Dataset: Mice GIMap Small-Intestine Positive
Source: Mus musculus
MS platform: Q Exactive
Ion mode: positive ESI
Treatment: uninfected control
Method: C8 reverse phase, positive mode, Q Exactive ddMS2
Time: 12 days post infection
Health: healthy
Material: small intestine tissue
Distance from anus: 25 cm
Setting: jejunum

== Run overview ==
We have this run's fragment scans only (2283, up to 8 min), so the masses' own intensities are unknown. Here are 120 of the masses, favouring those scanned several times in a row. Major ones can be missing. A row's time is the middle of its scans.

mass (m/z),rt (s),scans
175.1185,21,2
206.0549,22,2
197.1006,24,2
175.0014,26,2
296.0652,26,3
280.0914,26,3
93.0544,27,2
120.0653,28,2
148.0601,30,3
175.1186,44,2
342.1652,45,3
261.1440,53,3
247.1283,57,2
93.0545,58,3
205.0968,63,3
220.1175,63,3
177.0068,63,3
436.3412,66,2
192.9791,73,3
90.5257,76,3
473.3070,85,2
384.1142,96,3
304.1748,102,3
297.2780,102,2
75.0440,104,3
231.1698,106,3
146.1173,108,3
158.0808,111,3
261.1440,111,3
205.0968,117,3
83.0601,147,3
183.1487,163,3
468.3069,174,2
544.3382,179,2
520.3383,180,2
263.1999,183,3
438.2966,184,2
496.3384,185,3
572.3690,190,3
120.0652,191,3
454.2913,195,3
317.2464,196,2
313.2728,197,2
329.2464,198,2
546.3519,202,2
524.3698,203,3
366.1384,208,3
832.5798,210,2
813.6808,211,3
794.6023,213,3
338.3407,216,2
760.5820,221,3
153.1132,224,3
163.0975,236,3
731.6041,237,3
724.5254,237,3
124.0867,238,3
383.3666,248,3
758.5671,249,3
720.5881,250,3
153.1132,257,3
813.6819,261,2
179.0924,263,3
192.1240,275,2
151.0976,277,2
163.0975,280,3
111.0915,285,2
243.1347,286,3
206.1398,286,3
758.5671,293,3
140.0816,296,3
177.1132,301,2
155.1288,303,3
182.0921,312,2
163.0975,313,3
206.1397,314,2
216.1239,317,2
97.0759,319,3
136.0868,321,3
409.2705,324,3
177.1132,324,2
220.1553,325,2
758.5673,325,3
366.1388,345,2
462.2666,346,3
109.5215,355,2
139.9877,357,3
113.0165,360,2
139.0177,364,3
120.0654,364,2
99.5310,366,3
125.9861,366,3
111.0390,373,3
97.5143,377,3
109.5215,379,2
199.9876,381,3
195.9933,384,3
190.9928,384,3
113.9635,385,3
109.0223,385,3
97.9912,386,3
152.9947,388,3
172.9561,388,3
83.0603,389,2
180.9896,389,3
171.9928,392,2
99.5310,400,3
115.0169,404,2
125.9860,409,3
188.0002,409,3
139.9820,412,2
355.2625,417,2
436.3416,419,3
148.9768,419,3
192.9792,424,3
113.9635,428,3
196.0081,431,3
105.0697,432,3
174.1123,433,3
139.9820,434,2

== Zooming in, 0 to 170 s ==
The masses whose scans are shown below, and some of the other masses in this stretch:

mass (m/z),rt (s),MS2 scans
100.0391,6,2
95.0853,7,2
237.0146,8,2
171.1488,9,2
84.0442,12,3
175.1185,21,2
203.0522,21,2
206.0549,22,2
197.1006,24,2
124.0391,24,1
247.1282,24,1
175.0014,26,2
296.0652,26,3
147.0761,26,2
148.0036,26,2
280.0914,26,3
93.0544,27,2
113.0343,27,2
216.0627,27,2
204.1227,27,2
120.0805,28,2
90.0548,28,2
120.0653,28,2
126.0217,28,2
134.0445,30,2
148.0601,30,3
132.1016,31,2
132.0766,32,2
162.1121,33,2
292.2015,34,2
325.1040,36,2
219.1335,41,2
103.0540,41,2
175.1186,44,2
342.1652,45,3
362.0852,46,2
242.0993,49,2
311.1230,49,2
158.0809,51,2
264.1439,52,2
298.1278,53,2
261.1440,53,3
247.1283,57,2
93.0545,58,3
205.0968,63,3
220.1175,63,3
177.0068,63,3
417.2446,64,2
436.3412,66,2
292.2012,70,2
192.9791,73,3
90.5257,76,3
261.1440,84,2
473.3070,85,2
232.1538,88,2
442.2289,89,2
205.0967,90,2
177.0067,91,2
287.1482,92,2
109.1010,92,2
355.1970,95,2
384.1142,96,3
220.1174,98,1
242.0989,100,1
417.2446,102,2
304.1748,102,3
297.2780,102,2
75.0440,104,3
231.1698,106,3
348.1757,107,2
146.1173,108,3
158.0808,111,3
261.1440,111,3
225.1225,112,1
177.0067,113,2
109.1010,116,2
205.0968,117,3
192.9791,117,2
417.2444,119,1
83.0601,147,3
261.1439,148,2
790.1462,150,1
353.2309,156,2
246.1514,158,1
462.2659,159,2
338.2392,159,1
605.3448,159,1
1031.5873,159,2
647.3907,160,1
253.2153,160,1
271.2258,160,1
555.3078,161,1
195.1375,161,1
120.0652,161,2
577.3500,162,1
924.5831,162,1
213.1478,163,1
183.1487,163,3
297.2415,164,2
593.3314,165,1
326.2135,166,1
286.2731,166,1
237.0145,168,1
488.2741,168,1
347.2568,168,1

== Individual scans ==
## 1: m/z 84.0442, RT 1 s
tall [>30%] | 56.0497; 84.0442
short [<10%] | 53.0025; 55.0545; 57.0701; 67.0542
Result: C4H6NO+; most likely C4H5NO as [M+H]+. No structure assigned. Confidence 0.80.
Peak formulas, by exact mass: 84.0442 = C4H6NO+ precursor; 56.0497 = C3H6N+ loss of CO

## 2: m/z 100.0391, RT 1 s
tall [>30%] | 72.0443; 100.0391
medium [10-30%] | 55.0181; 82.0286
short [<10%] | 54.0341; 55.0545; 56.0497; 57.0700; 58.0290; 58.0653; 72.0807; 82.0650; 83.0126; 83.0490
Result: [M+H]+ of C4H5NO2; best candidate, uncertain: Succinimide, O=C1CCC(=O)N1. Confidence 0.56.
Peak formulas, by exact mass: 100.0391 = C4H6NO2+ precursor; 82.0286 = C4H4NO+ loss of H2O; 72.0443 = C3H6NO+ loss of CO; 56.0497 = C3H6N+ loss of CO2; 55.0181 = C3H3O+ loss of CH3NO
Possible structures for C4H5NO2 [M+H]+ (probability): Succinimide, O=C1CCC(=O)N1: 0.56; 5-iminooxolan-2-one, N=C1CCC(=O)O1: 0.12; none of these: 0.32

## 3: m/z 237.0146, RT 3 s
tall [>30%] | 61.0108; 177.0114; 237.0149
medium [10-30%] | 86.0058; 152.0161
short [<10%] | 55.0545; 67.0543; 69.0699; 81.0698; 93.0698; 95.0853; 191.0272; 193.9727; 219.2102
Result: [M+H]+ of C10H8N2OS2; best candidate, uncertain: 2-(4,5-dihydro-1,3-thiazol-2-yl)-1,3-benzothiazol-6-ol, Oc1ccc2nc(C3=NCCS3)sc2c1. Confidence 0.52.
Peak formulas, by exact mass: 237.0149 = C10H9N2OS2+ precursor; 191.0272 = C9H7N2OS+ loss of CH2S; 177.0114 = C8H5N2OS+ loss of C2H4S; 152.0161 = C7H6NOS+ loss of C3H3NS; 86.0058 = C3H4NS+; 61.0108 = C2H5S+
Possible structures for C10H8N2OS2 [M+H]+ (probability): 2-(4,5-dihydro-1,3-thiazol-2-yl)-1,3-benzothiazol-6-ol, Oc1ccc2nc(C3=NCCS3)sc2c1: 0.52; 2-(4,5-dihydro-1,3-thiazol-2-yl)-1,2-benzothiazol-3-one, O=c1c2ccccc2sn1C1=NCCS1: 0.04; 2-(4,5-dihydro-1,3-thiazol-2-yl)-1,3-benzothiazol-4-ol, Oc1cccc2sc(C3=NCCS3)nc12: 0.04; none of these: 0.40

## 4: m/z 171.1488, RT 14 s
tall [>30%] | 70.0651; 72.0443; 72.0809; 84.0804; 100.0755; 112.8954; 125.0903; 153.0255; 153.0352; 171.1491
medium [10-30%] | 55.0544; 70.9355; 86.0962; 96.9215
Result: C9H19N2O+; most likely C9H18N2O as [M+H]+. No structure assigned. This scan alone may not settle the call. Confidence 0.79.
Peak formulas, by exact mass: 171.1491 = C9H19N2O+ precursor; 100.0755 = C5H10NO+ loss of C4H9N; 86.0962 = C5H12N+ loss of C4H7NO; 84.0804 = C5H10N+ loss of C4H9NO; 72.0809 = C4H10N+ loss of C5H9NO; 72.0443 = C3H6NO+ loss of C6H13N; 70.0651 = C4H8N+; 55.0544 = C4H7+

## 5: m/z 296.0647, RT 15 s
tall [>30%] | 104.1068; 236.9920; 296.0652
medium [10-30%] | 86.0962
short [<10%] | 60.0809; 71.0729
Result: Likely Glycero-3-phosphocholine, C[N+](C)(C)CCOP(=O)([O-])OCC(O)CO (C8H20NO6P, [M+K]+). Confidence 0.87.
Peak formulas, by exact mass: 296.0652 = C8H20KNO6P+ precursor; 236.9920 = C5H11KO6P+ (*CCOP(=O)([O-])OCC(O)CO); 104.1068 = C5H14NO+ choline; 86.0962 = C5H12N+
Possible structures for C8H20NO6P [M+K]+ (probability): Glycero-3-phosphocholine, C[N+](C)(C)CCOP(=O)([O-])OCC(O)CO: 0.87; none of these: 0.13

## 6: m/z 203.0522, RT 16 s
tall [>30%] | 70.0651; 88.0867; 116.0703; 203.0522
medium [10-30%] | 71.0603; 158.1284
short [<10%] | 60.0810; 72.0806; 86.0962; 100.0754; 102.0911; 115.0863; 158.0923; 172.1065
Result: By mass alone: 71.0603 C3H7N2+.

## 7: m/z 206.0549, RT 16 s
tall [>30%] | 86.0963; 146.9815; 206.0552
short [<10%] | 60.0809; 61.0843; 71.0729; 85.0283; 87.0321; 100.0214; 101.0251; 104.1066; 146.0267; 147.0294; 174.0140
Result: Likely Phosphocholine, C[N+](C)(C)CCOP(=O)([O-])O (C5H14NO4P, [M+Na]+). Confidence 0.72.
Peak formulas, by exact mass: 206.0552 = C5H14NNaO4P+ precursor; 146.9815 = C2H5NaO4P+ loss of C3H9N; 86.0963 = C5H12N+; 60.0809 = C3H10N+ protonated trimethylamine
Possible structures for C5H14NO4P [M+Na]+ (probability): Phosphocholine, C[N+](C)(C)CCOP(=O)([O-])O: 0.72; none of these: 0.28

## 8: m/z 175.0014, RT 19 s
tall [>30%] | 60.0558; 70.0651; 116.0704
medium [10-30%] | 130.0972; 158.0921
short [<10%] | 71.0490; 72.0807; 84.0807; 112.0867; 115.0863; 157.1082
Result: Tentative composition C5H4KN4O+. This ion alone may not settle the call. Much of the strong signal is not assigned to this ion.

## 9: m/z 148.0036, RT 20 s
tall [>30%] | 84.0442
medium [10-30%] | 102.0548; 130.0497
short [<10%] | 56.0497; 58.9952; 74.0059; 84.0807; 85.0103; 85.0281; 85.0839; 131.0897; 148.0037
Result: Composition C2H7NNaO3S+; not identified further. This ion alone may not settle the call. Much of the strong signal is not assigned to this ion.

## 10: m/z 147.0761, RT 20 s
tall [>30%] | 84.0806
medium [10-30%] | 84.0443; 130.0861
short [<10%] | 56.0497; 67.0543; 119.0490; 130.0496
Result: Composition C5H11N2O3+; not identified further.

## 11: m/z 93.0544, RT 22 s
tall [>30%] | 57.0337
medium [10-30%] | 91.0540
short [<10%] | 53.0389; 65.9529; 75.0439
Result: Likely Glycerol, OCC(O)CO (C3H8O3, [M+H]+). Confidence 0.75.
Peak formulas, by exact mass: 75.0439 = C3H7O2+ loss of H2O; 57.0337 = C3H5O+ loss of 2 H2O
Possible structures for C3H8O3 [M+H]+ (probability): Glycerol, OCC(O)CO: 0.75; none of these: 0.25

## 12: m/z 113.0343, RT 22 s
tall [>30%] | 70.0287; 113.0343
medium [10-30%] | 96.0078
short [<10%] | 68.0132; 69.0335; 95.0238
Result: Likely Uracil, O=c1cc[nH]c(=O)[nH]1 (C4H4N2O2, [M+H]+). Confidence 0.80.
Peak formulas, by exact mass: 113.0343 = C4H5N2O2+ precursor; 96.0078 = C4H2NO2+ loss of NH3; 95.0238 = C4H3N2O+ loss of H2O; 70.0287 = C3H4NO+ loss of HNCO
Possible structures for C4H4N2O2 [M+H]+ (probability): Uracil, O=c1cc[nH]c(=O)[nH]1: 0.80; none of these: 0.20

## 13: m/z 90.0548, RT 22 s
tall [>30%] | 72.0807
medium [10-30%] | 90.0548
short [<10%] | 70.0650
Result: Composition C3H8NO2+; not identified further. Much of the strong signal is not assigned to this ion.

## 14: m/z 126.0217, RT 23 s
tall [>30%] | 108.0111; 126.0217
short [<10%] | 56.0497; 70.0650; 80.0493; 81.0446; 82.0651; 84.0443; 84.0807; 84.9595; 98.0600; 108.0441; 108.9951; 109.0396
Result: C2H7NO3S, seen as [M+H]+; assigned to Taurine, NCCS(=O)(=O)O. Confidence 0.98. Class: Organic sulfonic acids and derivatives.
Peak formulas, by exact mass: 126.0217 = C2H8NO3S+ precursor; 108.9951 = C2H5O3S+ loss of NH3; 108.0111 = C2H6NO2S+ loss of H2O
Possible structures for C2H7NO3S [M+H]+ (probability): Taurine, NCCS(=O)(=O)O: 0.98; none of these: 0.02

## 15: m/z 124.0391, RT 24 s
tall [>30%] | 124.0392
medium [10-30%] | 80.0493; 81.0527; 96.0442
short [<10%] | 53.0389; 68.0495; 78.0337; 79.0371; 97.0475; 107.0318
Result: Likely nicotinic acid, O=C(O)c1cccnc1 (C6H5NO2, [M+H]+). Confidence 0.84. Class: Pyridines and derivatives.
Peak formulas, by exact mass: 124.0392 = C6H6NO2+ precursor; 96.0442 = C5H6NO+ loss of CO; 80.0493 = C5H6N+ loss of CO2; 78.0337 = C5H4N+ loss of CH2O2
Possible structures for C6H5NO2 [M+H]+ (probability): nicotinic acid, O=C(O)c1cccnc1: 0.84; none of these: 0.16

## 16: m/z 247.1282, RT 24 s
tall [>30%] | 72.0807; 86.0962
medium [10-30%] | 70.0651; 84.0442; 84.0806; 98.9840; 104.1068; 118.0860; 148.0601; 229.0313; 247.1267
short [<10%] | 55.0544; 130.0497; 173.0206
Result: [M+H]+ of C10H18N2O5; probably Val-Glu, CC(C)C(N)C(=O)NC(CCC(=O)O)C(=O)O or a near isomer. Confidence 0.71.
Peak formulas, by exact mass: 247.1267 = C10H19N2O5+ precursor; 148.0601 = C5H10NO4+ loss of C5H9NO; 130.0497 = C5H8NO3+; 118.0860 = C5H12NO2+; 104.1068 = C5H14NO+; 86.0962 = C5H12N+; 84.0806 = C5H10N+; 84.0442 = C4H6NO+; 72.0807 = C4H10N+; 70.0651 = C4H8N+; 55.0544 = C4H7+

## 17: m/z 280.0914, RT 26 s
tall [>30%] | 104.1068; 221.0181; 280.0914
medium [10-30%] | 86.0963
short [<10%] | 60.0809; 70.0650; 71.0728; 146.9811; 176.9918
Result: Elutes with scan 5, and the two masses fit one molecule, C8H20NO6P, as [M+K]+ there and [M+Na]+ here. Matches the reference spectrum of Glycero-3-phosphocholine. Formula C8H20NO6P, ion [M+Na]+, structure C[N+](C)(C)CCOP(=O)([O-])OCC(O)CO. A positional isomer or stereoisomer could give the same spectrum.
Peak formulas, by exact mass: 280.0914 = C8H20NNaO6P+ precursor; 221.0181 = C5H11NaO6P+ (*CCOP(=O)([O-])OCC(O)CO); 176.9918 = C3H7NaO5P+; 146.9811 = C2H5NaO4P+; 104.1068 = C5H14NO+ choline; 86.0963 = C5H12N+; 60.0809 = C3H10N+ protonated trimethylamine

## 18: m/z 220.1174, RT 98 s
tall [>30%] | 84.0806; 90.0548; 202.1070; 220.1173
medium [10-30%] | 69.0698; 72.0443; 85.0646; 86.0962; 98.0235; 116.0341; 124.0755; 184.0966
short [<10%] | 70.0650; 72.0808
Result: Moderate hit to pantothenic acid, OC(=O)CCNC(=O)C(O)C(C)(C)CO; C9H17NO5 as [M+H]+. The formula is firmer than the structure.
Peak formulas, by exact mass: 220.1173 = C9H18NO5+ precursor; 202.1070 = C9H16NO4+ loss of H2O; 184.0966 = C9H14NO3+ loss of 2 H2O; 124.0755 = C7H10NO+; 116.0341 = C4H6NO3+; 98.0235 = C4H4NO2+; 90.0548 = C3H8NO2+; 86.0962 = C5H12N+; 85.0646 = C5H9O+; 72.0443 = C3H6NO+; 69.0698 = C5H9+

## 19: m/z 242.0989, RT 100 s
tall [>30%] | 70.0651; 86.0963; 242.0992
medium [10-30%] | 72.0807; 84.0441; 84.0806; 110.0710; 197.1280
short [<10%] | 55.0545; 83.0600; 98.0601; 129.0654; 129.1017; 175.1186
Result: Appears at about the same time as scan 18, and together they fit one molecule, C9H17NO5, as [M+H]+ there and [M+Na]+ here. [M+Na]+ of C9H17NO5; best candidate, uncertain: pantothenic acid, CC(C)(CO)C(O)C(=O)NCCC(=O)O. Confidence 0.64.
Peak formulas, by exact mass: 242.0992 = C9H17NNaO5+ precursor; 98.0601 = C5H8NO+; 86.0963 = C5H12N+; 84.0806 = C5H10N+; 84.0441 = C4H6NO+; 72.0807 = C4H10N+; 70.0651 = C4H8N+; 55.0545 = C4H7+
Possible structures for C9H17NO5 [M+Na]+ (probability): pantothenic acid, CC(C)(CO)C(O)C(=O)NCCC(=O)O: 0.64; none of these: 0.36

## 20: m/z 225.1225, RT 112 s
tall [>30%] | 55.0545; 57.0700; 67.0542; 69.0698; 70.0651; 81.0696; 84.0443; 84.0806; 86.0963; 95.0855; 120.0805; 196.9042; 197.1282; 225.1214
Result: Mass differences fit CO to 197.1282. Formula candidates: C11H17N2O3+, score 0.83. The first would be C11H16N2O3 as [M+H]+. Under C11H17N2O3+: fragments: 197.1282 C10H17N2O2+, 120.0805 C8H10N+, 95.0855 C7H11+, 86.0963 C5H12N+, 84.0806 C5H10N+, 84.0443 C4H6NO+, 81.0696 C6H9+, 70.0651 C4H8N+, 69.0698 C5H9+, 67.0542 C5H7+, 57.0700 C4H9+, 55.0545 C4H7+.

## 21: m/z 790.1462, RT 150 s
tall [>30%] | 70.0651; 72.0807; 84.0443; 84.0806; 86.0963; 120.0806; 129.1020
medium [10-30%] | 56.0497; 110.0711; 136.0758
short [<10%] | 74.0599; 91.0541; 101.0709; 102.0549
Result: By mass alone: 136.0758 C8H10NO+, 129.1020 C6H13N2O+, 120.0806 C8H10N+, 110.0711 C5H8N3+, 102.0549 C4H8NO2+, 101.0709 C4H9N2O+, 91.0541 C7H7+, 86.0963 C5H12N+, 84.0806 C5H10N+, 84.0443 C4H6NO+, 74.0599 C3H8NO+, 72.0807 C4H10N+, 70.0651 C4H8N+, 56.0497 C3H6N+.

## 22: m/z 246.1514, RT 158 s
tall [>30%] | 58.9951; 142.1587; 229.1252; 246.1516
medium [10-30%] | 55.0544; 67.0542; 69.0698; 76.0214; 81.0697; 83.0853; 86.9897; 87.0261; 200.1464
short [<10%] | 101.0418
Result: Likely 2-octyl-1,3-thiazolidine-4-carboxylic acid, CCCCCCCCC1NC(C(=O)O)CS1 (C12H23NO2S, [M+H]+). Confidence 0.70. Class: Carboxylic acids and derivatives.
Peak formulas, by exact mass: 246.1516 = C12H24NO2S+ precursor; 229.1252 = C12H21O2S+ loss of NH3; 200.1464 = C11H22NS+ loss of CH2O2; 142.1587 = C9H20N+; 101.0418 = C5H9S+; 87.0261 = C4H7S+; 86.9897 = C3H3OS+; 83.0853 = C6H11+; 81.0697 = C6H9+; 76.0214 = C2H6NS+; 69.0698 = C5H9+; 67.0542 = C5H7+; 58.9951 = C2H3S+; 55.0544 = C4H7+
Possible structures for C12H23NO2S [M+H]+ (probability): 2-octyl-1,3-thiazolidine-4-carboxylic acid, CCCCCCCCC1NC(C(=O)O)CS1: 0.70; none of these: 0.30

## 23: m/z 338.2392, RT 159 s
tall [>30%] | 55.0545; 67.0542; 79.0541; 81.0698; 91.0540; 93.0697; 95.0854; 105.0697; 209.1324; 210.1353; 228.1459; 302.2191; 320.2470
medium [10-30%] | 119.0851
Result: Composition C20H33O4+; not identified further. What was isolated is the M+1 isotope of that ion.

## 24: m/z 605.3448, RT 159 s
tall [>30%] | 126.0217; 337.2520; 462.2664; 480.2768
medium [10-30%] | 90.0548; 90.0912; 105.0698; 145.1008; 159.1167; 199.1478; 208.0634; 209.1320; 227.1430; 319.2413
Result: Tentative composition C29H53N2O9S+. Confidence 0.57.
Peak formulas, by exact mass: 480.2768 = C26H42NO5S+; 462.2664 = C26H40NO4S+; 337.2520 = C16H37N2O3S+; 227.1430 = C16H19O+; 208.0634 = C7H14NO4S+; 199.1478 = C15H19+; 159.1167 = C12H15+; 145.1008 = C11H13+; 126.0217 = C2H8NO3S+; 105.0698 = C8H9+; 90.0912 = C4H12NO+; 90.0548 = C3H8NO2+

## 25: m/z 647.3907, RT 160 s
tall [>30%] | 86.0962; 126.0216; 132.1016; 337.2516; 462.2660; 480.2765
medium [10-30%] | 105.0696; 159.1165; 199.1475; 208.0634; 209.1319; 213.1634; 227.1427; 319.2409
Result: By mass alone: 159.1165 C12H15+, 132.1016 C6H14NO2+, 105.0696 C8H9+, 86.0962 C5H12N+.

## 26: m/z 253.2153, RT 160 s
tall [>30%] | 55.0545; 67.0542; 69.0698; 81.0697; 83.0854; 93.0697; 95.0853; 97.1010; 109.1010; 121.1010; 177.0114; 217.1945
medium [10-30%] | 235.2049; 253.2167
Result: Composition C16H29O2+; not identified further. Confidence 1.00.
Peak formulas, by exact mass: 253.2167 = C16H29O2+ precursor; 235.2049 = C16H27O+ loss of H2O; 217.1945 = C16H25+ loss of 2 H2O; 121.1010 = C9H13+; 109.1010 = C8H13+; 97.1010 = C7H13+; 95.0853 = C7H11+; 93.0697 = C7H9+; 83.0854 = C6H11+; 81.0697 = C6H9+; 69.0698 = C5H9+; 67.0542 = C5H7+; 55.0545 = C4H7+

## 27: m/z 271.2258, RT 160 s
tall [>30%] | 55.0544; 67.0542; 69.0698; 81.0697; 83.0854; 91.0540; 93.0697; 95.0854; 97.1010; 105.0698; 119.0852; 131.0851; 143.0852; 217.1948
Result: Composition C16H31O3+; not identified further. Confidence 1.00.
Peak formulas, by exact mass: 217.1948 = C16H25+ loss of 3 H2O; 131.0851 = C10H11+; 119.0852 = C9H11+; 105.0698 = C8H9+; 97.1010 = C7H13+; 95.0854 = C7H11+; 93.0697 = C7H9+; 91.0540 = C7H7+; 83.0854 = C6H11+; 81.0697 = C6H9+; 69.0698 = C5H9+; 67.0542 = C5H7+; 55.0544 = C4H7+

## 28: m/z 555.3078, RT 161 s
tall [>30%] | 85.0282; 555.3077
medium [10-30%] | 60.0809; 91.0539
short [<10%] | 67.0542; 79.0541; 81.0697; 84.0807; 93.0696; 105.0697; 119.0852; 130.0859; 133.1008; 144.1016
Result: Tentative composition C26H48N2NaO7S+. This ion alone may not settle the call. Confidence 0.77.
Peak formulas, by exact mass: 555.3077 = C26H48N2NaO7S+ precursor; 144.1016 = C7H14NO2+; 133.1008 = C10H13+; 130.0859 = C6H12NO2+; 119.0852 = C9H11+; 105.0697 = C8H9+; 93.0696 = C7H9+; 91.0539 = C7H7+; 85.0282 = C4H5O2+; 84.0807 = C5H10N+; 81.0697 = C6H9+; 79.0541 = C6H7+; 67.0542 = C5H7+; 60.0809 = C3H10N+

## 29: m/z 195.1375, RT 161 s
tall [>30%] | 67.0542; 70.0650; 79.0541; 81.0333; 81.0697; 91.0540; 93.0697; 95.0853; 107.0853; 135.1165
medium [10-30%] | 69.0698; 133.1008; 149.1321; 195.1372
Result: Mass differences fit CH2O2 to 149.1321, C2H4O2 to 135.1165. By mass alone: 149.1321 C11H17+, 135.1165 C10H15+, 133.1008 C10H13+, 107.0853 C8H11+, 95.0853 C7H11+, 93.0697 C7H9+, 91.0540 C7H7+, 81.0697 C6H9+, 81.0333 C5H5O+, 79.0541 C6H7+, 69.0698 C5H9+, 67.0542 C5H7+.

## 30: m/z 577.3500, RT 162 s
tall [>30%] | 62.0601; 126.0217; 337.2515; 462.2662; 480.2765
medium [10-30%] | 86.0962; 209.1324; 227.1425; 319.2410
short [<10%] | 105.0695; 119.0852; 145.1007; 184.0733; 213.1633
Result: Tentative composition C28H53N2O8S+. Confidence 0.69.
Peak formulas, by exact mass: 480.2765 = C26H42NO5S+; 462.2662 = C26H40NO4S+; 337.2515 = C16H37N2O3S+; 319.2410 = C16H35N2O2S+; 227.1425 = C16H19O+; 213.1633 = C16H21+; 145.1007 = C11H13+; 126.0217 = C2H8NO3S+; 119.0852 = C9H11+; 105.0695 = C8H9+; 86.0962 = C5H12N+; 62.0601 = C2H8NO+
Possible structures for C28H49NO8S [M+NH4]+ (probability): CC(CCC(=O)NCCS(=O)(=O)O)C1CCC2C3C(O)CC4CC(OCCO)CCC4(C)C3CC(O)C12C (in silico): 0.12; none of these: 0.88

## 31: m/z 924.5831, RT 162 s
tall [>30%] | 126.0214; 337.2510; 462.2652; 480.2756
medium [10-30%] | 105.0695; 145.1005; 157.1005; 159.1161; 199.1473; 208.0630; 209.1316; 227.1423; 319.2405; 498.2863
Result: By mass alone: 159.1161 C12H15+, 157.1005 C12H13+, 145.1005 C11H13+, 105.0695 C8H9+.

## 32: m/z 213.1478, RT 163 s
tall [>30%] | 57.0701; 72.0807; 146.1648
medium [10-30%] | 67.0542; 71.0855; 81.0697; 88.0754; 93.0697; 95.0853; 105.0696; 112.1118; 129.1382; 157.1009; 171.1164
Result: By mass alone: 146.1648 C7H20N3+, 95.0853 C7H11+, 93.0697 C7H9+, 81.0697 C6H9+, 71.0855 C5H11+, 67.0542 C5H7+, 57.0701 C4H9+.

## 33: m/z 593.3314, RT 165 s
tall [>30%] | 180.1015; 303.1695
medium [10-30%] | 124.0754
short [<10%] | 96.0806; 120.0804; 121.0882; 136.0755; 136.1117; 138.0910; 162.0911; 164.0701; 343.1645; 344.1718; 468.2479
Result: Likely Urobilinogen, CCC1=C(C)C(Cc2[nH]c(Cc3[nH]c(CC4NC(=O)C(C)=C4CC)c(C)c3CCC(=O)O)c(CCC(=O)O)c2C)NC1=O (C33H44N4O6, [M+H]+). Confidence 0.71.
Peak formulas, by exact mass: 468.2479 = C26H34N3O5+; 343.1645 = C19H23N2O4+; 303.1695 = C17H23N2O3+; 180.1015 = C10H14NO2+; 164.0701 = C9H10NO2+; 138.0910 = C8H12NO+; 136.0755 = C8H10NO+; 124.0754 = C7H10NO+; 120.0804 = C8H10N+
Possible structures for C33H44N4O6 [M+H]+ (probability): Urobilinogen, CCC1=C(C)C(Cc2[nH]c(Cc3[nH]c(CC4NC(=O)C(C)=C4CC)c(C)c3CCC(=O)O)c(CCC(=O)O)c2C)NC1=O: 0.71; CCC1=C(C)C(Cc2[nH]c(Cc3[nH]c(CC4NC(=O)C(CC)=C4C)c(C)c3CCC(=O)O)c(CCC(=O)O)c2C)NC1=O: 0.06; none of these: 0.23

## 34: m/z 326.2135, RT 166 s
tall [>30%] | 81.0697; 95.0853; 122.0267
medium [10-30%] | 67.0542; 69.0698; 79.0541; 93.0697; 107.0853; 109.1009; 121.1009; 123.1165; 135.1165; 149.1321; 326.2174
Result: Likely S-farnesylcysteine, CC(C)=CCCC(C)=CCCC(C)=CCSCC(N)C(=O)O (C18H31NO2S, [M+H]+). Confidence 0.70.
Peak formulas, by exact mass: 326.2174 = C18H32NO2S+ precursor; 149.1321 = C11H17+; 135.1165 = C10H15+; 123.1165 = C9H15+ (*C=C(C)CCC=C(C)C); 122.0267 = C3H8NO2S+; 121.1009 = C9H13+; 109.1009 = C8H13+; 107.0853 = C8H11+; 95.0853 = C7H11+; 93.0697 = C7H9+; 81.0697 = C6H9+; 79.0541 = C6H7+; 69.0698 = C5H9+ (*CC=C(C)C); 67.0542 = C5H7+
Possible structures for C18H31NO2S [M+H]+ (probability): S-farnesylcysteine, CC(C)=CCCC(C)=CCCC(C)=CCSCC(N)C(=O)O: 0.70; CC(C)=CCCC(C)=CCCC(C)=CCNC(CS)C(=O)O: 0.08; none of these: 0.22

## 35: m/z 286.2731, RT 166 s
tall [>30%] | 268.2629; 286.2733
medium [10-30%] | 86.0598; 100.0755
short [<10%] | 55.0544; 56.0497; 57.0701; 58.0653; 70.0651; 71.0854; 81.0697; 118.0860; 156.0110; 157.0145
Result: C17H36NO2+; most likely C17H35NO2 as [M+H]+. No structure assigned. Confidence 0.89.
Peak formulas, by exact mass: 286.2733 = C17H36NO2+ precursor; 268.2629 = C17H34NO+ loss of H2O; 100.0755 = C5H10NO+; 86.0598 = C4H8NO+; 71.0854 = C5H11+; 58.0653 = C3H8N+; 57.0701 = C4H9+; 56.0497 = C3H6N+

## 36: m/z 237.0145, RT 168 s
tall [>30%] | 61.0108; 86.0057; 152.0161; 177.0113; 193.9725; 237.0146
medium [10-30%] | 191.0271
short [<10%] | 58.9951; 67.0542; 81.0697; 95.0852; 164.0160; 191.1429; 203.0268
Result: [M+H]+ of C10H8N2OS2; best candidate, uncertain: 2-(4,5-dihydro-1,3-thiazol-2-yl)-1,3-benzothiazol-6-ol, Oc1ccc2nc(C3=NCCS3)sc2c1. Confidence 0.51. Class: Benzothiazoles.
Peak formulas, by exact mass: 237.0146 = C10H9N2OS2+ precursor; 203.0268 = C10H7N2OS+ loss of H2S; 191.0271 = C9H7N2OS+ loss of CH2S; 177.0113 = C8H5N2OS+ loss of C2H4S; 164.0160 = C8H6NOS+ loss of C2H3NS; 152.0161 = C7H6NOS+ loss of C3H3NS; 86.0057 = C3H4NS+; 61.0108 = C2H5S+; 58.9951 = C2H3S+
Possible structures for C10H8N2OS2 [M+H]+ (probability): 2-(4,5-dihydro-1,3-thiazol-2-yl)-1,3-benzothiazol-6-ol, Oc1ccc2nc(C3=NCCS3)sc2c1: 0.51; 2-(4,5-dihydro-1,3-thiazol-2-yl)-1,2-benzothiazol-3-one, O=c1c2ccccc2sn1C1=NCCS1: 0.04; 2-(4,5-dihydro-1,3-thiazol-2-yl)-1,3-benzothiazol-4-ol, Oc1cccc2sc(C3=NCCS3)nc12: 0.04; none of these: 0.41

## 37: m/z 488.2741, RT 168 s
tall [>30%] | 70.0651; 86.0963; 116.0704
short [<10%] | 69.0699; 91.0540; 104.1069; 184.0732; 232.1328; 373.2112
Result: Tentative composition C26H38N3O6+. Confidence 0.88.
Peak formulas, by exact mass: 116.0704 = C5H10NO2+; 86.0963 = C5H12N+; 70.0651 = C4H8N+; 69.0699 = C5H9+

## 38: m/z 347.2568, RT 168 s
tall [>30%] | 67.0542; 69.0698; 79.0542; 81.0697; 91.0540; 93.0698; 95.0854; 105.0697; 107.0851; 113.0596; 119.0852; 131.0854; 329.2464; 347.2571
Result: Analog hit: 12,15-dihydroxy-7-methyl-8-oxabicyclo[11.3.0]hexadeca-2,10-dien-9-one | CC1CCCC=CC2CC(O)CC2C(O)C=CC(=O)O1 | [M+H-H2O]+ | delta +84.0939 | +C6H12. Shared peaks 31, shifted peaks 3. That gives C22H35O3+. The formula is firmer than the structure.
Peak formulas, by exact mass: 347.2571 = C22H35O3+ precursor; 329.2464 = C22H33O2+ loss of H2O; 131.0854 = C10H11+; 119.0852 = C9H11+; 107.0851 = C8H11+; 105.0697 = C8H9+; 95.0854 = C7H11+; 93.0698 = C7H9+; 91.0540 = C7H7+; 81.0697 = C6H9+; 79.0542 = C6H7+; 69.0698 = C5H9+; 67.0542 = C5H7+

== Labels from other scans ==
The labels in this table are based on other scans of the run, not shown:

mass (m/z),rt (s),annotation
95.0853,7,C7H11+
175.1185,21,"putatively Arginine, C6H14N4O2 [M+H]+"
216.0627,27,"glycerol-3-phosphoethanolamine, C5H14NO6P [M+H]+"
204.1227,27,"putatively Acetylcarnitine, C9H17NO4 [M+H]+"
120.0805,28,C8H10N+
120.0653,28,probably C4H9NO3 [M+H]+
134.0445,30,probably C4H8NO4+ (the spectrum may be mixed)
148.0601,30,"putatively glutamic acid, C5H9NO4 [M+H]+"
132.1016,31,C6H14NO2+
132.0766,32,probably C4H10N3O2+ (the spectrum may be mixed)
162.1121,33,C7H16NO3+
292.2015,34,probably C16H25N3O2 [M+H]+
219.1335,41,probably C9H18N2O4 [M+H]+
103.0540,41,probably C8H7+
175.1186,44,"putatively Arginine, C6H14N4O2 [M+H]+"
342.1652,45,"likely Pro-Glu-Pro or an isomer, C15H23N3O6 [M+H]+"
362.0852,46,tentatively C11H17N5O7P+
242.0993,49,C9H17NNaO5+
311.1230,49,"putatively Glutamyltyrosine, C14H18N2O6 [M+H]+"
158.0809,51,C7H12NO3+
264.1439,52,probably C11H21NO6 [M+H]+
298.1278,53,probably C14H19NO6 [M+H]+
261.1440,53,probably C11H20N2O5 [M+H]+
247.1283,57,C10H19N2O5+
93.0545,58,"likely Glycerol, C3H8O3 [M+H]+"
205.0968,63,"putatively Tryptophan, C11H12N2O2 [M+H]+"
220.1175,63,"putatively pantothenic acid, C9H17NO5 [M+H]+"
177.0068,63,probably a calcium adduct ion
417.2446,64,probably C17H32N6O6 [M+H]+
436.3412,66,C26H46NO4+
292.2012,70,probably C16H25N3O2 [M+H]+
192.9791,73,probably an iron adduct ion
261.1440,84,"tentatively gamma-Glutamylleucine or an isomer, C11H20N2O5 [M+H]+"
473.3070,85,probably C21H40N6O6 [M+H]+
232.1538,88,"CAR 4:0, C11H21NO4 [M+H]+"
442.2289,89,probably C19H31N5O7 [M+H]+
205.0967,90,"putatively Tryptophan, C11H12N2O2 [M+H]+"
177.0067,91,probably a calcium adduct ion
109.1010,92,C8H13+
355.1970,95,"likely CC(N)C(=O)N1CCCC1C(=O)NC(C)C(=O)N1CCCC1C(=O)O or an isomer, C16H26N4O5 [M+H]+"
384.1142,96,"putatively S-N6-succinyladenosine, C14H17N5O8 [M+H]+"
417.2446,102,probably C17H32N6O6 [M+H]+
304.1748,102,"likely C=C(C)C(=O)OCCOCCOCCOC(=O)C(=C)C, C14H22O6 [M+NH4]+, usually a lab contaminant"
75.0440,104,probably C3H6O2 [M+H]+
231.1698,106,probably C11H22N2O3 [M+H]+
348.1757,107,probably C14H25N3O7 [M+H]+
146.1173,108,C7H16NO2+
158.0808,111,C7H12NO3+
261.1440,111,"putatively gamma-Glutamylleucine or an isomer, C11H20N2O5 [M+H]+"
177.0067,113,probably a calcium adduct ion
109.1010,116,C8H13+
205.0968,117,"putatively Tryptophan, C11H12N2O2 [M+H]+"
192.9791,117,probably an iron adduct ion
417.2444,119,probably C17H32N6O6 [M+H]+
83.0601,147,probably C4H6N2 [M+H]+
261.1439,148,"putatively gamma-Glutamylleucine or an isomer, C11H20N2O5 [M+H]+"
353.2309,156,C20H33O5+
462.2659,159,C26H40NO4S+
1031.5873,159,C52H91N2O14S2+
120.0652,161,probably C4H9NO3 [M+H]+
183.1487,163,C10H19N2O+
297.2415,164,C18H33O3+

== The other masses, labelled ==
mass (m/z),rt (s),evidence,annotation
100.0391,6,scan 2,"tentatively Succinimide, C4H5NO2 [M+H]+"
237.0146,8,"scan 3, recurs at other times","tentatively 2-(4,5-dihydro-1,3-thiazol-2-yl)-1,3-benzothiazol-6-ol, C10H8N2OS2 [M+H]+ (perhaps background, or a peak's tail)"
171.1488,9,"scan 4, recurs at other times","probably C9H18N2O [M+H]+ (perhaps background, or a peak's tail)"
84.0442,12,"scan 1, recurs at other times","probably C4H5NO [M+H]+ (perhaps background, or a peak's tail)"
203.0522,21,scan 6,no label
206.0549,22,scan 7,"likely Phosphocholine, C5H14NO4P [M+Na]+"
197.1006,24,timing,probably [M+Na]+ of the molecule that gives 175.1185 (putatively Arginine)
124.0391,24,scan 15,"likely nicotinic acid, C6H5NO2 [M+H]+"
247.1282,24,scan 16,"likely Val-Glu or an isomer, C10H18N2O5 [M+H]+"
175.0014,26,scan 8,tentatively C5H4KN4O+ (the spectrum may be mixed)
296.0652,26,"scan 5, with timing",probably [M+K]+ of the molecule that gives 280.0914 (putatively Glycero-3-phosphocholine)
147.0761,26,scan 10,probably C5H11N2O3+
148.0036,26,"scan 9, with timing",probably [M+Na]+ of the molecule that gives 126.0217 (Taurine)
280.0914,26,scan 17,"putatively Glycero-3-phosphocholine, C8H20NO6P [M+Na]+"
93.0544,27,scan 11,"likely Glycerol, C3H8O3 [M+H]+"
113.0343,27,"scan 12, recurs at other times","likely Uracil, C4H4N2O2 [M+H]+ (perhaps background, or a peak's tail)"
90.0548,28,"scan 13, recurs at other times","probably C3H8NO2+ (the spectrum may be mixed) (perhaps background, or a peak's tail)"
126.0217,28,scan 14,"Taurine, C2H7NO3S [M+H]+"
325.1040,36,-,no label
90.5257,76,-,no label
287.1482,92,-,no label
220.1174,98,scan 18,"tentatively pantothenic acid or an isomer, C9H17NO5 [M+H]+"
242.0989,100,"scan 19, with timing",probably [M+Na]+ of the molecule that gives 220.1174 (tentatively pantothenic acid or an isomer)
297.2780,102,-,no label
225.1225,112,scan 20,no label
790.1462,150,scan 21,no label
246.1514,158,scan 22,"likely 2-octyl-1,3-thiazolidine-4-carboxylic acid, C12H23NO2S [M+H]+"
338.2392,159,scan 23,perhaps an isotope peak of C20H33O4+
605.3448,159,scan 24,tentatively C29H53N2O9S+
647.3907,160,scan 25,no label
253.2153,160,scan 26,C16H29O2+
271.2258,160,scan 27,C16H31O3+
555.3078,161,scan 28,tentatively C26H48N2NaO7S+
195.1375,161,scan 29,no label
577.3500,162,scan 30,tentatively C28H53N2O8S+
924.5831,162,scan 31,no label
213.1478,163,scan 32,no label
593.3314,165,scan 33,"likely Urobilinogen, C33H44N4O6 [M+H]+"
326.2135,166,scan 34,"likely S-farnesylcysteine, C18H31NO2S [M+H]+"
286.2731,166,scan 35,probably C17H35NO2 [M+H]+
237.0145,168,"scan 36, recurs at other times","tentatively 2-(4,5-dihydro-1,3-thiazol-2-yl)-1,3-benzothiazol-6-ol, C10H8N2OS2 [M+H]+ (perhaps background, or a peak's tail)"
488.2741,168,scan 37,tentatively C26H38N3O6+
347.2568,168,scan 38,C22H35O3+

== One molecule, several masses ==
- At 21 s, 2 masses probably come from one molecule, putatively Arginine (C6H14N4O2): 175.1185 [M+H]+ and 197.1006 [M+Na]+.
- At 26 s, 2 masses probably come from one molecule, putatively Glycero-3-phosphocholine (C8H20NO6P): 280.0914 [M+Na]+ and 296.0652 [M+K]+.
- At 28 s, 2 masses probably come from one molecule, Taurine (C2H7NO3S): 126.0217 [M+H]+ and 148.0036 [M+Na]+.
- At 98 s, 2 masses probably come from one molecule, tentatively pantothenic acid or an isomer (C9H17NO5): 220.1174 [M+H]+ and 242.0989 [M+Na]+.